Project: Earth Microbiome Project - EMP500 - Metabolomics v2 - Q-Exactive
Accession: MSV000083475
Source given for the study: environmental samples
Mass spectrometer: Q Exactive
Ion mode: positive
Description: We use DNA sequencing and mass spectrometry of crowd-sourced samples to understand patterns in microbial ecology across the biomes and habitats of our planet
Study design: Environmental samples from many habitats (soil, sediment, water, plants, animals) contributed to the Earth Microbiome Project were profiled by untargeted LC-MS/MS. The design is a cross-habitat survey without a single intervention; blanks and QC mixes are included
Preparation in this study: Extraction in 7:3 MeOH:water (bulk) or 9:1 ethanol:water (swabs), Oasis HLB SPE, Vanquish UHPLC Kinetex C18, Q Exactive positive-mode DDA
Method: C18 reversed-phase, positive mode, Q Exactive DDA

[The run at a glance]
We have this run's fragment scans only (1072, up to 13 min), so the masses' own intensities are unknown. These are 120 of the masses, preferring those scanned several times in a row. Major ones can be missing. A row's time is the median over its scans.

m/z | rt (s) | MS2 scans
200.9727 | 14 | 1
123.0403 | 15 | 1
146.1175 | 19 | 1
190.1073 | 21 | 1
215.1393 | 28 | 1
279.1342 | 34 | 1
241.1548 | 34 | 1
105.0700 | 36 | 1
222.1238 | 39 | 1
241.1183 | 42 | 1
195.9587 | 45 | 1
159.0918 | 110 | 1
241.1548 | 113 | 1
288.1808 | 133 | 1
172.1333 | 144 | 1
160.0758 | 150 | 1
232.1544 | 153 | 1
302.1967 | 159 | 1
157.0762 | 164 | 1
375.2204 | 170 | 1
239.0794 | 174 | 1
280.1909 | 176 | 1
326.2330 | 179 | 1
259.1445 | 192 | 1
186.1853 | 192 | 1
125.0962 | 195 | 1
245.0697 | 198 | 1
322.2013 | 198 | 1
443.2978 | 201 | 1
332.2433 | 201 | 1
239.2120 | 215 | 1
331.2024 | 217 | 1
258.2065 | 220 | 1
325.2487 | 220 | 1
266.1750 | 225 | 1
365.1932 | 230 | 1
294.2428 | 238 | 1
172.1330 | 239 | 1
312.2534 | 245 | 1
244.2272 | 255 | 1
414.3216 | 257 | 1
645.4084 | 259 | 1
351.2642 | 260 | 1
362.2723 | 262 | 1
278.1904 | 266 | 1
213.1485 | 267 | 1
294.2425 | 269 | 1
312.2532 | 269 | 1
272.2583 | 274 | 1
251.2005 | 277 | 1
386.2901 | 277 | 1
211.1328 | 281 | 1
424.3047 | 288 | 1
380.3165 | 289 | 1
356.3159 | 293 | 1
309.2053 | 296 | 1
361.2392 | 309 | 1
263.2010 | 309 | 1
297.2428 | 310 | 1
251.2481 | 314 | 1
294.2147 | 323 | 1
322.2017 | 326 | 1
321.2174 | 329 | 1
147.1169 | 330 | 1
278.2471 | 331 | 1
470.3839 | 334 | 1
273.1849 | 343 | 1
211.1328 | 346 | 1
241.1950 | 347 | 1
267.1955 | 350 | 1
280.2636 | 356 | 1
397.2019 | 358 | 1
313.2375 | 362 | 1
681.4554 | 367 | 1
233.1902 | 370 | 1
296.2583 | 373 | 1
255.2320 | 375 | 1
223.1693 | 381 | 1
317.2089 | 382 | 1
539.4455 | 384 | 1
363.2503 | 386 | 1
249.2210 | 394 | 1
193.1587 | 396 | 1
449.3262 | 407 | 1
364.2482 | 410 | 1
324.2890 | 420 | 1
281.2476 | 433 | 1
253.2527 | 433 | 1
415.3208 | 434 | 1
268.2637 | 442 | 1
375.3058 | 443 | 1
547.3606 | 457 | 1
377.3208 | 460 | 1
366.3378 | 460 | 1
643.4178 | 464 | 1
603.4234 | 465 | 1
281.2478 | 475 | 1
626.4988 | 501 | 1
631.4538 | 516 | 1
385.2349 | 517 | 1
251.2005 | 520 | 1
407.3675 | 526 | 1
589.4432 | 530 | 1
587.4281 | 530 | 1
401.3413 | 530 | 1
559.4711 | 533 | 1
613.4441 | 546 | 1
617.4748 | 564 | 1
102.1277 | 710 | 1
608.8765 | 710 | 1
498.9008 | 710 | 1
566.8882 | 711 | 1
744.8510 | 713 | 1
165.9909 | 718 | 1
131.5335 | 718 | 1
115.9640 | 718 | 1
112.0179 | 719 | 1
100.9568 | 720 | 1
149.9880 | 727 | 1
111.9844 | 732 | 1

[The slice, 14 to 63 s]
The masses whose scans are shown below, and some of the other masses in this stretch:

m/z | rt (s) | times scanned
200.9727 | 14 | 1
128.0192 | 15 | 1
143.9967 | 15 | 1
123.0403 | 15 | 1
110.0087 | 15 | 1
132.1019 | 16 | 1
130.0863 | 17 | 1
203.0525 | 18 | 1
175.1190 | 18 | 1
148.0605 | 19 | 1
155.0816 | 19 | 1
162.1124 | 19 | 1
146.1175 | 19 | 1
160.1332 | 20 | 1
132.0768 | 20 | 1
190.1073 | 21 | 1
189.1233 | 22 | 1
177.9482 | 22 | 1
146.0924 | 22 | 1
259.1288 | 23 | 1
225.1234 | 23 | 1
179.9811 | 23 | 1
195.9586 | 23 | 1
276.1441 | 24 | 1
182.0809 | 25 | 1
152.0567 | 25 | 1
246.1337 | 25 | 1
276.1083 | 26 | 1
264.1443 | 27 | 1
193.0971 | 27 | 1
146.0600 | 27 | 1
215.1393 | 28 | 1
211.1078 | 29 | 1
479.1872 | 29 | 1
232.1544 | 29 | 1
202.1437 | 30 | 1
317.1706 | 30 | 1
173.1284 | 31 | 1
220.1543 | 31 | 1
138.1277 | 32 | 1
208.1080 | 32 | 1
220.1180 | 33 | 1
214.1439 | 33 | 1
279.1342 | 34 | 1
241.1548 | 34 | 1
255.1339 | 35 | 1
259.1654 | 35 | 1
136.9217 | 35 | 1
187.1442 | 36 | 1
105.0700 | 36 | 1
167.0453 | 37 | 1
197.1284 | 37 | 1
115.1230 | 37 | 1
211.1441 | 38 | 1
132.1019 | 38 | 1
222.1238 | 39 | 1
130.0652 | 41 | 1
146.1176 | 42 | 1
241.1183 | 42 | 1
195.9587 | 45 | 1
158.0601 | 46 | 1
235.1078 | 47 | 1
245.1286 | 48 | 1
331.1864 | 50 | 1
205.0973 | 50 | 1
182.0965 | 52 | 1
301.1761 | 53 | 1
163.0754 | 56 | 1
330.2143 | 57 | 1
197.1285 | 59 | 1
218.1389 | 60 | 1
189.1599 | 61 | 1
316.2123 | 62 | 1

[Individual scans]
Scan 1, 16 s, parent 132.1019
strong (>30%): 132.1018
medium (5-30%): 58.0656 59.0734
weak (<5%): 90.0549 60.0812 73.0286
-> Ion formula C6H14NO2+; adduct and structure open.
Assigned peaks: 132.1018 C6H14NO2+ precursor | 90.0549 C3H8NO2+ | 73.0286 C3H5O2+ | 60.0812 C3H10N+ | 58.0656 C3H8N+

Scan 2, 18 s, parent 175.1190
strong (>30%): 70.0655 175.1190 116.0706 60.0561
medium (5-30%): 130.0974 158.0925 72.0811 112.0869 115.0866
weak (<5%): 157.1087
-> C6H14N4O2, seen as [M+H]+. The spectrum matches Arginine, N=C(N)NCCCC(N)C(=O)O (MSI level 2). Stereochemistry is not determined. Belongs to Organic acids and derivatives / Carboxylic acids and derivatives.
Assigned peaks: 175.1190 C6H15N4O2+ precursor | 158.0925 C6H12N3O2+ | 157.1087 C6H13N4O+ | 130.0974 C5H12N3O+ | 116.0706 C5H10NO2+ (piece *CCCC(N)C(=O)O) | 115.0866 C5H11N2O+ | 112.0869 C5H10N3+ | 72.0811 C4H10N+ | 70.0655 C4H8N+

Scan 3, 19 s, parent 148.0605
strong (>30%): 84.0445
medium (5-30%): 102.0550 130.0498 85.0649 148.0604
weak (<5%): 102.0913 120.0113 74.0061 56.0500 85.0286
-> Putatively glutamic acid (C5H9NO4, [M+H]+): NC(CCC(=O)O)C(=O)O Stereochemistry is not determined. Class: Carboxylic acids and derivatives.
Assigned peaks: 148.0604 C5H10NO4+ precursor | 130.0498 C5H8NO3+ | 102.0550 C4H8NO2+ | 85.0286 C4H5O2+ | 84.0445 C4H6NO+ | 56.0500 C3H6N+

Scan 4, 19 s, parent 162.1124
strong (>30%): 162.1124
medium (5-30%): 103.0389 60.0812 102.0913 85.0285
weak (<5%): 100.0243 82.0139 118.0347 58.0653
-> Ion formula C7H16NO3+; adduct and structure open.
Assigned peaks: 162.1124 C7H16NO3+ precursor | 103.0389 C4H7O3+ | 102.0913 C5H12NO+ | 85.0285 C4H5O2+ | 60.0812 C3H10N+

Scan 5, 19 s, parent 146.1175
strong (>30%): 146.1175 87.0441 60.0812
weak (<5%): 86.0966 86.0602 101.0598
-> Ion formula C7H16NO2+; adduct and structure open.
Assigned peaks: 146.1175 C7H16NO2+ precursor | 87.0441 C4H7O2+ | 60.0812 C3H10N+

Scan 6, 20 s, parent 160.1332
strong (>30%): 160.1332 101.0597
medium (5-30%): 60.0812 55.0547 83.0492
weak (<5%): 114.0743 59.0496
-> Ion formula C8H18NO2+; adduct and structure open.
Assigned peaks: 160.1332 C8H18NO2+ precursor | 101.0597 C5H9O2+ | 83.0492 C5H7O+ | 60.0812 C3H10N+ | 55.0547 C4H7+

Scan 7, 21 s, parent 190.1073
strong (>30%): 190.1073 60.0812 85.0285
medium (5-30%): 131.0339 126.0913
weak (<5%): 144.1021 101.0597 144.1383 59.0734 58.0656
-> Ion formula C8H16NO4+; adduct and structure open.
Assigned peaks: 190.1073 C8H16NO4+ precursor | 144.1021 C7H14NO2+ | 131.0339 C5H7O4+ | 126.0913 C7H12NO+ | 101.0597 C5H9O2+ | 85.0285 C4H5O2+ | 60.0812 C3H10N+ | 58.0656 C3H8N+

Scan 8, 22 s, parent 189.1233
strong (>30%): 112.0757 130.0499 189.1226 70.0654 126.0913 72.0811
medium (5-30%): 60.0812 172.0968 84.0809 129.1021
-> Ion formula C8H17N2O3+; adduct and structure open.
Assigned peaks: 189.1226 C8H17N2O3+ precursor | 172.0968 C8H14NO3+ | 130.0499 C5H8NO3+ | 129.1021 C6H13N2O+ | 126.0913 C7H12NO+ | 112.0757 C6H10NO+ | 84.0809 C5H10N+ | 72.0811 C4H10N+ | 70.0654 C4H8N+ | 60.0812 C3H10N+

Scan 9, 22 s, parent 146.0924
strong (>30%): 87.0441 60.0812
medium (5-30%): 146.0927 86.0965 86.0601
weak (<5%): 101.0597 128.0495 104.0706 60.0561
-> Formula C5H11N3O2, ion [M+H]+. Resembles 4-guanidinobutanoic acid (N=C(N)NCCCC(=O)O) but not peak for peak; possibly an isomer. Compound class: Organic acids and derivatives > Carboxylic acids and derivatives.
Assigned peaks: 146.0927 C5H12N3O2+ precursor | 104.0706 C4H10NO2+ | 87.0441 C4H7O2+ | 86.0601 C4H8NO+ | 60.0812 C3H10N+

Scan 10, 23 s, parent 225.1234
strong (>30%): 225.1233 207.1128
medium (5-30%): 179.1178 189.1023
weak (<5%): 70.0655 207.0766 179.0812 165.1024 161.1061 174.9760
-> Ion C11H17N2O3+, likely [M+H]+ of C11H16N2O3; structure open.
Candidates for C11H16N2O3 [M+H]+, with the chance of each: Cc1nc2n(c(=O)c1CCO)CCCC2O 25% | other 75%
Assigned peaks: 225.1233 C11H17N2O3+ precursor | 207.1128 C11H15N2O2+ | 189.1023 C11H13N2O+ | 179.1178 C10H15N2O+ | 179.0812 C9H11N2O2+ | 165.1024 C9H13N2O+ | 70.0655 C4H8N+

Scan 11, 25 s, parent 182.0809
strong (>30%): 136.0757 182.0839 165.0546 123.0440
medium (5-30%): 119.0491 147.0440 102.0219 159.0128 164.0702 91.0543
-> [M+H]+, C9H11NO3, NC(Cc1ccc(O)cc1)C(=O)O, Tyrosine [level 2] Regioisomers cannot be ruled out by MS2. Compound class: Organic acids and derivatives / Carboxylic acids and derivatives.
Assigned peaks: 165.0546 C9H9O3+ | 147.0440 C9H7O2+ | 136.0757 C8H10NO+ | 123.0440 C7H7O2+ | 119.0491 C8H7O+ | 91.0543 C7H7+

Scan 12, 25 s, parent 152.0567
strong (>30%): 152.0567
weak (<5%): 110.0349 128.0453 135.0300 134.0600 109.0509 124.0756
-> Ion formula C5H6N5O+; adduct and structure open. Likely class: Imidazopyrimidines.
Assigned peaks: 152.0567 C5H6N5O+ precursor | 135.0300 C5H3N4O+ | 110.0349 C4H4N3O+ | 109.0509 C4H5N4+

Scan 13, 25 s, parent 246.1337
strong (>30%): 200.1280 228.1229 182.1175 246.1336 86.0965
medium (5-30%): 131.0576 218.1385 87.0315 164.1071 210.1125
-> Ion formula C11H20NO5+; adduct and structure open. Likely class: Carboxylic acids and derivatives.
Assigned peaks: 246.1336 C11H20NO5+ precursor | 228.1229 C11H18NO4+ | 218.1385 C10H20NO4+ | 210.1125 C11H16NO3+ | 200.1280 C10H18NO3+ | 182.1175 C10H16NO2+ | 164.1071 C10H14NO+ | 86.0965 C5H12N+

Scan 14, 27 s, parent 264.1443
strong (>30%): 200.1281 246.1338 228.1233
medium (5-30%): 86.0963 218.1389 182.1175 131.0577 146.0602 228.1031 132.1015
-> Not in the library, but it fragments like a known compound (CC(C)CC(NC(C=O)C(O)C(O)C(O)CO)C(=O)O) offset by -30.0106 = -CH2O. 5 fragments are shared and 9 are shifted. Formula C11H21NO6, [M+H]+. The scaffold is a hypothesis.
Assigned peaks: 246.1338 C11H20NO5+ | 228.1233 C11H18NO4+ | 218.1389 C10H20NO4+ | 200.1281 C10H18NO3+ | 182.1175 C10H16NO2+ | 132.1015 C6H14NO2+ | 86.0963 C5H12N+

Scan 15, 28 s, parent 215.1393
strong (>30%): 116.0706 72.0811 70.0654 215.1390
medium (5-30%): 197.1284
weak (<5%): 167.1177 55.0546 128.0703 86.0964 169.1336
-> Valylproline, C10H18N2O3, [M+H]+, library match (level 2). SMILES CC(C)C(N)C(=O)N1CCCC1C(=O)O. Class: Carboxylic acids and derivatives.
Assigned peaks: 215.1390 C10H19N2O3+ precursor | 116.0706 C5H10NO2+ (piece *N1CCCC1C(=O)O) | 86.0964 C5H12N+ | 72.0811 C4H10N+ valine immonium | 70.0654 C4H8N+ pyrrolinium (proline/pyrrolidine immonium) | 55.0546 C4H7+

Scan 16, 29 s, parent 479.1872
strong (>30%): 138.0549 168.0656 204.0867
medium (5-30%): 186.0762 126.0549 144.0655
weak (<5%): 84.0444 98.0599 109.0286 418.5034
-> Likely (NAG)(NAM)-None, CC(=O)NC1C(OC2C(CO)OC(O)C(NC(C)=O)C2OC(C)C(=O)O)OC(CO)C(O)C1O or a close isomer (C19H32N2O13, [M+H-H2O]+). Likely class: Organooxygen compounds.
Candidates, with the chance of each: (NAG)(NAM)-None, CC(=O)NC1C(OC2C(CO)OC(O)C(NC(C)=O)C2OC(C)C(=O)O)OC(CO)C(O)C1O as [M+H-H2O]+ 48% | (NAG)(anNAM)-None, CC(=O)NC1C(OC2C3COC(O3)C(NC(C)=O)C2OC(C)C(=O)O)OC(CO)C(O)C1O as [M+H]+ 7% | beta-MurNAc-(1->4)-GlcpNAc, CC(=O)NC1C(O)OC(CO)C(OC2OC(CO)C(O)C(OC(C)C(=O)O)C2NC(C)=O)C1O as [M+H-H2O]+ 7% | CC(=O)NC1C(OC(=O)C(C)OC2C(O)C(CO)OC(O)C2NC(C)=O)OC(CO)C(O)C1O as [M+H-H2O]+ 3% | other 35%
Assigned peaks: 204.0867 C8H14NO5+ | 186.0762 C8H12NO4+ | 168.0656 C8H10NO3+ | 144.0655 C6H10NO3+ | 138.0549 C7H8NO2+ | 126.0549 C6H8NO2+ | 84.0444 C4H6NO+

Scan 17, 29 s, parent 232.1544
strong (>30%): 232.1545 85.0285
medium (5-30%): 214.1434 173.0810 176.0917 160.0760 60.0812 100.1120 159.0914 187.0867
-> Lipid: CAR 4:0 (C11H21NO4, [M+H]+).
Assigned peaks: 232.1545 C11H22NO4+ precursor | 214.1434 C11H20NO3+ | 176.0917 C7H14NO4+ | 173.0810 C8H13O4+ | 100.1120 C6H14N+ | 85.0285 C4H5O2+ | 60.0812 C3H10N+

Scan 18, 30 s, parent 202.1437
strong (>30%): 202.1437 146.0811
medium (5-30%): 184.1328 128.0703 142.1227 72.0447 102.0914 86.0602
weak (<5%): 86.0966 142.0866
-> Ion formula C10H20NO3+; adduct and structure open.
Assigned peaks: 202.1437 C10H20NO3+ precursor | 184.1328 C10H18NO2+ | 146.0811 C6H12NO3+ | 142.1227 C8H16NO+ | 142.0866 C7H12NO2+ | 128.0703 C6H10NO2+ | 102.0914 C5H12NO+ | 86.0966 C5H12N+ | 86.0602 C4H8NO+ | 72.0447 C3H6NO+

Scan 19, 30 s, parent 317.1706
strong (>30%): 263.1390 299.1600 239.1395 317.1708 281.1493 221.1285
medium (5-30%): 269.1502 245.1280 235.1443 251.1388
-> Ion C14H25N2O6+, likely [M+H]+ of C14H24N2O6; structure open. Likely class: Diazines.
Candidates for C14H24N2O6 [M+H]+, with the chance of each: CC(c1cnc(C(C)C(O)C(O)CO)cn1)C(O)C(O)CO 22% | CC(C(O)CO)C(O)c1cnc(C(O)C(C)C(O)CO)cn1 9% | CC(CO)C(O)C(O)c1cnc(C(O)C(O)C(C)CO)cn1 4% | CC(CO)C(O)C(O)c1cnc(C(O)C(C)C(O)CO)cn1 4% | other 61%
Assigned peaks: 317.1708 C14H25N2O6+ precursor | 299.1600 C14H23N2O5+ | 281.1493 C14H21N2O4+ | 269.1502 C13H21N2O4+ | 263.1390 C14H19N2O3+ | 251.1388 C13H19N2O3+ | 245.1280 C14H17N2O2+ | 239.1395 C12H19N2O3+ | 235.1443 C13H19N2O2+ | 221.1285 C12H17N2O2+

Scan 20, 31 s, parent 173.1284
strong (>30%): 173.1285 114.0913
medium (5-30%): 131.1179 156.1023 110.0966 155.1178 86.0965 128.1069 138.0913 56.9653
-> Ion C8H17N2O2+, likely [M+H]+ of C8H16N2O2; structure open.
Assigned peaks: 173.1285 C8H17N2O2+ precursor | 156.1023 C8H14NO2+ | 155.1178 C8H15N2O+ | 138.0913 C8H12NO+ | 131.1179 C6H15N2O+ | 128.1069 C7H14NO+ | 114.0913 C6H12NO+ | 110.0966 C7H12N+ | 86.0965 C5H12N+

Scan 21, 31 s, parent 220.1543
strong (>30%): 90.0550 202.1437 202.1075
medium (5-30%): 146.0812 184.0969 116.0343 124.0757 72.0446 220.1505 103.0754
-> Ion C10H22NO4+, likely [M+H]+ of C10H21NO4; structure open.
Assigned peaks: 202.1437 C10H20NO3+ | 146.0812 C6H12NO3+ | 124.0757 C7H10NO+ | 116.0343 C4H6NO3+ | 103.0754 C5H11O2+ | 90.0550 C3H8NO2+ | 72.0446 C3H6NO+

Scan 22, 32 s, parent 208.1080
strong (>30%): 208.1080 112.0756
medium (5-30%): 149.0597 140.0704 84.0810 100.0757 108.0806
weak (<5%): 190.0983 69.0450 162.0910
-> Ion formula C10H14N3O2+; adduct and structure open.
Assigned peaks: 208.1080 C10H14N3O2+ precursor | 190.0983 C10H12N3O+ | 149.0597 C9H9O2+ | 140.0704 C7H10NO2+ | 112.0756 C6H10NO+ | 108.0806 C7H10N+ | 100.0757 C5H10NO+ | 84.0810 C5H10N+ | 69.0450 C3H5N2+

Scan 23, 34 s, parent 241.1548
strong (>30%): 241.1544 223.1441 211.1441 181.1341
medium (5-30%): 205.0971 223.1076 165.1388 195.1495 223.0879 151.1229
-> Ion formula C12H21N2O3+; adduct and structure open.
Assigned peaks: 241.1544 C12H21N2O3+ precursor | 223.1441 C12H19N2O2+ | 211.1441 C11H19N2O2+ | 195.1495 C11H19N2O+ | 181.1341 C10H17N2O+ | 165.1388 C10H17N2+ | 151.1229 C9H15N2+

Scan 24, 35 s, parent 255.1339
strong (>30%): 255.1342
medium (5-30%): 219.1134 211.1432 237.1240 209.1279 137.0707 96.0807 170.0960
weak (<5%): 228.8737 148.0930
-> Ion C12H19N2O4+, likely [M+H]+ of C12H18N2O4; structure open.
Candidates for C12H18N2O4 [M+H]+, with the chance of each: pyrraline, NC(CCCCn1c(C=O)ccc1CO)C(=O)O 9% | CC(C)Cc1ncc(C(C)CC(=O)O)n(O)c1=O (in silico) 7% | O=C(O)C1C=CCNC1C1NCCCC1C(=O)O 6% | CC(O)C1C(=O)N2C(C(=O)O)=C(CCCN)CC12 4% | other 74%
Assigned peaks: 255.1342 C12H19N2O4+ precursor | 237.1240 C12H17N2O3+ | 219.1134 C12H15N2O2+ | 211.1432 C11H19N2O2+ | 209.1279 C11H17N2O2+ | 137.0707 C7H9N2O+ | 96.0807 C6H10N+

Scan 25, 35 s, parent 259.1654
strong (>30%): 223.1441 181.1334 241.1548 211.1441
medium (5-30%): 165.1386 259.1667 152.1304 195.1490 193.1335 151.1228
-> Ion C12H23N2O4+, likely [M+H]+ of C12H22N2O4; structure open. Likely class: Azoles.
Candidates for C12H22N2O4 [M+H]+, with the chance of each: CCCCCc1ncc(C(O)C(O)C(O)CO)[nH]1 (in silico) 21% | other 79%
Assigned peaks: 259.1667 C12H23N2O4+ precursor | 241.1548 C12H21N2O3+ | 223.1441 C12H19N2O2+ | 211.1441 C11H19N2O2+ | 195.1490 C11H19N2O+ | 193.1335 C11H17N2O+ | 181.1334 C10H17N2O+ | 165.1386 C10H17N2+ | 151.1228 C9H15N2+

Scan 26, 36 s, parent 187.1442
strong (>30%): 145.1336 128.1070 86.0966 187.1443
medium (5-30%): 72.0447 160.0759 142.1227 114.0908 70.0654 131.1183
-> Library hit: N-(5-acetamidopentyl)acetamide; C9H18N2O2; [M+H]+; CC(=O)NCCCCCNC(C)=O. (Organic acids and derivatives > Carboxylic acids and derivatives).
Assigned peaks: 187.1443 C9H19N2O2+ precursor | 145.1336 C7H17N2O+ | 128.1070 C7H14NO+ (piece *CCCCCNC(C)=O) | 86.0966 C5H12N+ | 72.0447 C3H6NO+

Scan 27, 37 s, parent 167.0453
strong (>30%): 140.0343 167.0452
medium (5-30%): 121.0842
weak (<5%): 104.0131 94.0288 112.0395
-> Ion C7H7N2O3+, likely [M+H]+ of C7H6N2O3; structure open. Likely class: Pyridines and derivatives.
Candidates for C7H6N2O3 [M+H]+, with the chance of each: 2-carbamoylpyridine-4-carboxylic acid, NC(=O)c1cc(C(=O)O)ccn1 9% | 6-carbamoylpyridine-2-carboxylic acid, NC(=O)c1cccc(C(=O)O)n1 6% | other 85%
Assigned peaks: 167.0452 C7H7N2O3+ precursor | 140.0343 C6H6NO3+

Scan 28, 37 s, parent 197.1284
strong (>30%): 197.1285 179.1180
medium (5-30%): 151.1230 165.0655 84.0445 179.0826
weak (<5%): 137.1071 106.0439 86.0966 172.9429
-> Ion C10H17N2O2+, likely [M+H]+ of C10H16N2O2; structure open.
Assigned peaks: 197.1285 C10H17N2O2+ precursor | 179.1180 C10H15N2O+ | 151.1230 C9H15N2+ | 84.0445 C4H6NO+

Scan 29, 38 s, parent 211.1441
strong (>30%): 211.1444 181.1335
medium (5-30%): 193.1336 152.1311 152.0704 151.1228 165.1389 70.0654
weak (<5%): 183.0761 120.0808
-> Ion formula C11H19N2O2+; adduct and structure open.
Assigned peaks: 211.1444 C11H19N2O2+ precursor | 193.1336 C11H17N2O+ | 181.1335 C10H17N2O+ | 165.1389 C10H17N2+ | 152.0704 C8H10NO2+ | 151.1228 C9H15N2+ | 120.0808 C8H10N+ | 70.0654 C4H8N+

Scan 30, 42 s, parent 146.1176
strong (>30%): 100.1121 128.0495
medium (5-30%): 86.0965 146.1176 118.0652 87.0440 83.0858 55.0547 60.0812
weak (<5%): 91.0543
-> Ion formula C7H16NO2+; adduct and structure open. Likely class: Carboxylic acids and derivatives.
Assigned peaks: 146.1176 C7H16NO2+ precursor | 100.1121 C6H14N+ | 87.0440 C4H7O2+ | 86.0965 C5H12N+ | 83.0858 C6H11+ | 60.0812 C3H10N+ | 55.0547 C4H7+

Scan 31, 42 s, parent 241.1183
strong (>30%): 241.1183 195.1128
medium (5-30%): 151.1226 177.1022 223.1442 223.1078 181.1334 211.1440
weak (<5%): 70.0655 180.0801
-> Ion C11H17N2O4+, likely [M+H]+ of C11H16N2O4; structure open. Likely class: Carboxylic acids and derivatives.
Assigned peaks: 241.1183 C11H17N2O4+ precursor | 223.1078 C11H15N2O3+ | 195.1128 C10H15N2O2+ | 177.1022 C10H13N2O+ | 151.1226 C9H15N2+ | 70.0655 C4H8N+

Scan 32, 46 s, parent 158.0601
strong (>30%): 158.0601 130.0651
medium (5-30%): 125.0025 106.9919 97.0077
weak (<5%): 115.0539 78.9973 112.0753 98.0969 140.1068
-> Ion formula C10H8NO+; adduct and structure open. Likely class: Indoles and derivatives. Possibly formed in the source.
Assigned peaks: 158.0601 C10H8NO+ precursor | 130.0651 C9H8N+

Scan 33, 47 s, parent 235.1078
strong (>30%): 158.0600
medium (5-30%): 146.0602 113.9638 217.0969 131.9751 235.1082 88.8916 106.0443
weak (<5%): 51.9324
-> Tentatively Bacilsubteramide A, CC(=O)NCCC1(O)C(=O)Nc2ccccc21 (C12H14N2O3, [M+H]+).
Candidates for C12H14N2O3 [M+H]+, with the chance of each: Bacilsubteramide A, CC(=O)NCCC1(O)C(=O)Nc2ccccc21 64% | other 36%
Assigned peaks: 235.1082 C12H15N2O3+ precursor | 217.0969 C12H13N2O2+ | 158.0600 C10H8NO+ | 146.0602 C9H8NO+

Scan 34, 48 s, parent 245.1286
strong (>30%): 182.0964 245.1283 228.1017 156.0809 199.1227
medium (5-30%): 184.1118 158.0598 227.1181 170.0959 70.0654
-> Ion C14H17N2O2+, likely [M+H]+ of C14H16N2O2; structure open.
Candidates for C14H16N2O2 [M+H]+, with the chance of each: 6-(1H-indol-3-yl)piperidine-2-carboxylic acid, O=C(O)C1CCCC(c2c[nH]c3ccccc23)N1 44% | 6-(1H-indol-2-yl)piperidine-2-carboxylic acid, O=C(O)C1CCCC(c2cc3ccccc3[nH]2)N1 7% | 2-amino-2-[1-(1H-indol-3-ylmethyl)cyclopropyl]acetic acid, NC(C(=O)O)C1(Cc2c[nH]c3ccccc23)CC1 7% | other 42%
Assigned peaks: 245.1283 C14H17N2O2+ precursor | 228.1017 C14H14NO2+ | 227.1181 C14H15N2O+ | 199.1227 C13H15N2+ | 184.1118 C13H14N+ | 182.0964 C13H12N+ | 170.0959 C12H12N+ | 158.0598 C10H8NO+ | 156.0809 C11H10N+ | 70.0654 C4H8N+

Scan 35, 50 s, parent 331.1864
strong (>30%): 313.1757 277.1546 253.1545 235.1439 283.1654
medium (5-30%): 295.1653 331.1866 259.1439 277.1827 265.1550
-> Ion C15H27N2O6+, likely [M+H]+ of C15H26N2O6; structure open.
Assigned peaks: 331.1866 C15H27N2O6+ precursor | 313.1757 C15H25N2O5+ | 295.1653 C15H23N2O4+ | 283.1654 C14H23N2O4+ | 277.1546 C15H21N2O3+ | 265.1550 C14H21N2O3+ | 259.1439 C15H19N2O2+ | 253.1545 C13H21N2O3+ | 235.1439 C13H19N2O2+

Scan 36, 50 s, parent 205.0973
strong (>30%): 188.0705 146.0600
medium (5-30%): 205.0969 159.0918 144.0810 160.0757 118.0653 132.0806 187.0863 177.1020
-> Neutral formula C11H12N2O2 ([M+H]+); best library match Tryptophan, SMILES c12ccccc1[nH]cc2CC(N)C(=O)O. Alternative with the same formula: O=C(O)CNCc1c[nH]c2ccccc12. Compound class: Indoles and derivatives.
Assigned peaks: 205.0969 C11H13N2O2+ precursor | 188.0705 C11H10NO2+ | 160.0757 C10H10NO+ | 159.0918 C10H11N2+ | 146.0600 C9H8NO+ | 144.0810 C10H10N+ | 132.0806 C9H10N+ | 118.0653 C8H8N+

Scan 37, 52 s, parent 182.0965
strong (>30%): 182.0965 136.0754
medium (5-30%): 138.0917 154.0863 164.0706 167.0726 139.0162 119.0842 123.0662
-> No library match. No formula scored well.

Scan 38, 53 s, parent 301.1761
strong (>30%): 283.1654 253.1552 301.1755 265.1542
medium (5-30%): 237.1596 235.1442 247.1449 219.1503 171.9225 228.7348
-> Ion formula C14H25N2O5+; adduct and structure open.
Assigned peaks: 301.1755 C14H25N2O5+ precursor | 283.1654 C14H23N2O4+ | 265.1542 C14H21N2O3+ | 253.1552 C13H21N2O3+ | 247.1449 C14H19N2O2+ | 237.1596 C13H21N2O2+ | 235.1442 C13H19N2O2+

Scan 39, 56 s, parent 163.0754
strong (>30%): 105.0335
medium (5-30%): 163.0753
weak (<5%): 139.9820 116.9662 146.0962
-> Ion C10H11O2+, likely [M+H]+ of C10H10O2; structure open.
Assigned peaks: 163.0753 C10H11O2+ precursor | 105.0335 C7H5O+

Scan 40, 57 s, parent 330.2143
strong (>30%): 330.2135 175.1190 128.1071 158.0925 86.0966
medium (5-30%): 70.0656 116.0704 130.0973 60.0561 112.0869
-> Ion C14H28N5O4+, likely [M+H]+ of C14H27N5O4; structure open.
Assigned peaks: 330.2135 C14H28N5O4+ precursor | 175.1190 C6H15N4O2+ | 158.0925 C6H12N3O2+ | 130.0973 C5H12N3O+ | 128.1071 C7H14NO+ | 116.0704 C5H10NO2+ | 112.0869 C5H10N3+ | 86.0966 C5H12N+ | 70.0656 C4H8N+

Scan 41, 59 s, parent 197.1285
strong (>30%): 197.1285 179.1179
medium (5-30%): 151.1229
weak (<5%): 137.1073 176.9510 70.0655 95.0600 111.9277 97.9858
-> Ion C10H17N2O2+, likely [M+H]+ of C10H16N2O2; structure open.
Candidates for C10H16N2O2 [M+H]+, with the chance of each: 7-(1H-imidazol-5-yl)heptanoic acid, O=C(O)CCCCCCc1cnc[nH]1 34% | 7-(1H-imidazol-2-yl)heptanoic acid, O=C(O)CCCCCCc1ncc[nH]1 4% | other 62%
Assigned peaks: 197.1285 C10H17N2O2+ precursor | 179.1179 C10H15N2O+ | 151.1229 C9H15N2+ | 137.1073 C8H13N2+

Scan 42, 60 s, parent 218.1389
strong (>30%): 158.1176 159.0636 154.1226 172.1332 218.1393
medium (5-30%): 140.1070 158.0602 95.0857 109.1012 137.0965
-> Ion formula C10H20NO4+; adduct and structure open. Likely class: Carboxylic acids and derivatives.
Assigned peaks: 218.1393 C10H20NO4+ precursor | 172.1332 C9H18NO2+ | 158.1176 C8H16NO2+ | 154.1226 C9H16NO+ | 140.1070 C8H14NO+ | 137.0965 C9H13O+ | 109.1012 C8H13+ | 95.0857 C7H11+

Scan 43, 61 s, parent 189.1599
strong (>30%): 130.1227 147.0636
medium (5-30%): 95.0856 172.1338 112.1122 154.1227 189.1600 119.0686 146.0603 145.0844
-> Ion formula C9H21N2O2+; adduct and structure open.
Assigned peaks: 189.1600 C9H21N2O2+ precursor | 172.1338 C9H18NO2+ | 154.1227 C9H16NO+ | 130.1227 C7H16NO+ | 112.1122 C7H14N+ | 95.0856 C7H11+

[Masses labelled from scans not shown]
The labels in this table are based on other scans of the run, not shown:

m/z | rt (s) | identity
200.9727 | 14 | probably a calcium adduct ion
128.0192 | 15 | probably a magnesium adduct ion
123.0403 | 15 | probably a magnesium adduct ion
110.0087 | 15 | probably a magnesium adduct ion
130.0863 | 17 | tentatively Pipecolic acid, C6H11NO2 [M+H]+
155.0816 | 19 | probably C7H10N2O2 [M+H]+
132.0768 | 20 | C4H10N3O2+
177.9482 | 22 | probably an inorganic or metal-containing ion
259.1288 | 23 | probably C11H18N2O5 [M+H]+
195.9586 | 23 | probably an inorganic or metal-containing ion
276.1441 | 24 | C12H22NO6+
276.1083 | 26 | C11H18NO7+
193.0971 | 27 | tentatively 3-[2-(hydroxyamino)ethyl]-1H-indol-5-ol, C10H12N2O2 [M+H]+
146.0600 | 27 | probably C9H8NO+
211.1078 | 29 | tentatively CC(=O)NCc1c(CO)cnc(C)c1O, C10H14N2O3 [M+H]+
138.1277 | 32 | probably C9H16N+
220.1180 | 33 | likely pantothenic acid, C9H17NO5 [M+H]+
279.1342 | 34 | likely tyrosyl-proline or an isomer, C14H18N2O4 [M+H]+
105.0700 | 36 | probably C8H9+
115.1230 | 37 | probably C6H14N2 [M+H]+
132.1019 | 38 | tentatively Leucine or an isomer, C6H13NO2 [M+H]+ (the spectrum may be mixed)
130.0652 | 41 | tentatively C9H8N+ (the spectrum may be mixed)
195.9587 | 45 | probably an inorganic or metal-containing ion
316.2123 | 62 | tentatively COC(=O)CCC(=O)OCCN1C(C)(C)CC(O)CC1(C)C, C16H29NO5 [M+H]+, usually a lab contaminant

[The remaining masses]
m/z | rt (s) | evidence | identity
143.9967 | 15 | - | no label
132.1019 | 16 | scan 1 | C6H14NO2+
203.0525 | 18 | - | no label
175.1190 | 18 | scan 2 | putatively Arginine, C6H14N4O2 [M+H]+
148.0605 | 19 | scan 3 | putatively glutamic acid, C5H9NO4 [M+H]+
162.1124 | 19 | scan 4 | C7H16NO3+
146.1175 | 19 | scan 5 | C7H16NO2+
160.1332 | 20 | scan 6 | C8H18NO2+
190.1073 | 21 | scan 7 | C8H16NO4+
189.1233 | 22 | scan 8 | C8H17N2O3+
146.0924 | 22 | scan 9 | tentatively 4-guanidinobutanoic acid or an isomer, C5H11N3O2 [M+H]+
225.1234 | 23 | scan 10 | probably C11H16N2O3 [M+H]+
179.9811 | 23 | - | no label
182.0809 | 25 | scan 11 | putatively Tyrosine, C9H11NO3 [M+H]+
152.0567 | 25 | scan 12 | C5H6N5O+
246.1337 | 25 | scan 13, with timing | probably [M+H-H2O]+ of the molecule that gives 264.1443 (C11H21NO6)
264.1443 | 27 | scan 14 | probably C11H21NO6 [M+H]+
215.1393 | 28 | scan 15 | putatively Valylproline, C10H18N2O3 [M+H]+
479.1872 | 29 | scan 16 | likely (NAG)(NAM)-None or an isomer, C19H32N2O13 [M+H-H2O]+
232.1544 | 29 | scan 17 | CAR 4:0, C11H21NO4 [M+H]+
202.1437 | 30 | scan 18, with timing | probably [M+H-H2O]+ of the molecule that gives 220.1543 (C10H21NO4)
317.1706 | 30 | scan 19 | probably C14H24N2O6 [M+H]+
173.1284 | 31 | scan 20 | probably C8H16N2O2 [M+H]+
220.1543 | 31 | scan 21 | probably C10H21NO4 [M+H]+
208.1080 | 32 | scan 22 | C10H14N3O2+
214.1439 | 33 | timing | probably [M+H-H2O]+ of the molecule that gives 232.1544 (CAR 4:0)
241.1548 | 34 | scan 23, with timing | probably [M+H-H2O]+ of the molecule that gives 259.1654 (C12H22N2O4)
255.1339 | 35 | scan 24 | probably C12H18N2O4 [M+H]+
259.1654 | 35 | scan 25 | probably C12H22N2O4 [M+H]+
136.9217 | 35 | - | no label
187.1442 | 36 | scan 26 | putatively N-(5-acetamidopentyl)acetamide, C9H18N2O2 [M+H]+
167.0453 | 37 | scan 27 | probably C7H6N2O3 [M+H]+
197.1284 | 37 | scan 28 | probably C10H16N2O2 [M+H]+
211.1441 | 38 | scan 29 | C11H19N2O2+
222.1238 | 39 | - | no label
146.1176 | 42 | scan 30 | C7H16NO2+
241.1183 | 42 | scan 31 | probably C11H16N2O4 [M+H]+
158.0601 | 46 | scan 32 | C10H8NO+
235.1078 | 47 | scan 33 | tentatively Bacilsubteramide A, C12H14N2O3 [M+H]+
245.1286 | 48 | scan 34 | probably C14H16N2O2 [M+H]+
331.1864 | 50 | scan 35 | probably C15H26N2O6 [M+H]+
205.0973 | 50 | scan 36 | putatively Tryptophan or an isomer, C11H12N2O2 [M+H]+
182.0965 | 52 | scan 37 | no label
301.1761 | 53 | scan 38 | C14H25N2O5+
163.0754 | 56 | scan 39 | probably C10H10O2 [M+H]+
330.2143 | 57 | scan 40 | probably C14H27N5O4 [M+H]+
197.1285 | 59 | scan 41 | probably C10H16N2O2 [M+H]+
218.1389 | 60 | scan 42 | C10H20NO4+
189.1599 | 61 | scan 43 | C9H21N2O2+

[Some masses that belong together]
- At 27 s, 2 masses probably come from one molecule, C11H21NO6: 264.1443 [M+H]+ and 246.1337 [M+H-H2O]+.
- At 29 s, 2 masses probably come from one molecule, CAR 4:0 (C11H21NO4): 232.1544 [M+H]+ and 214.1439 [M+H-H2O]+.
- At 31 s, 2 masses probably come from one molecule, C10H21NO4: 220.1543 [M+H]+ and 202.1437 [M+H-H2O]+.
- At 35 s, 2 masses probably come from one molecule, C12H22N2O4: 259.1654 [M+H]+ and 241.1548 [M+H-H2O]+.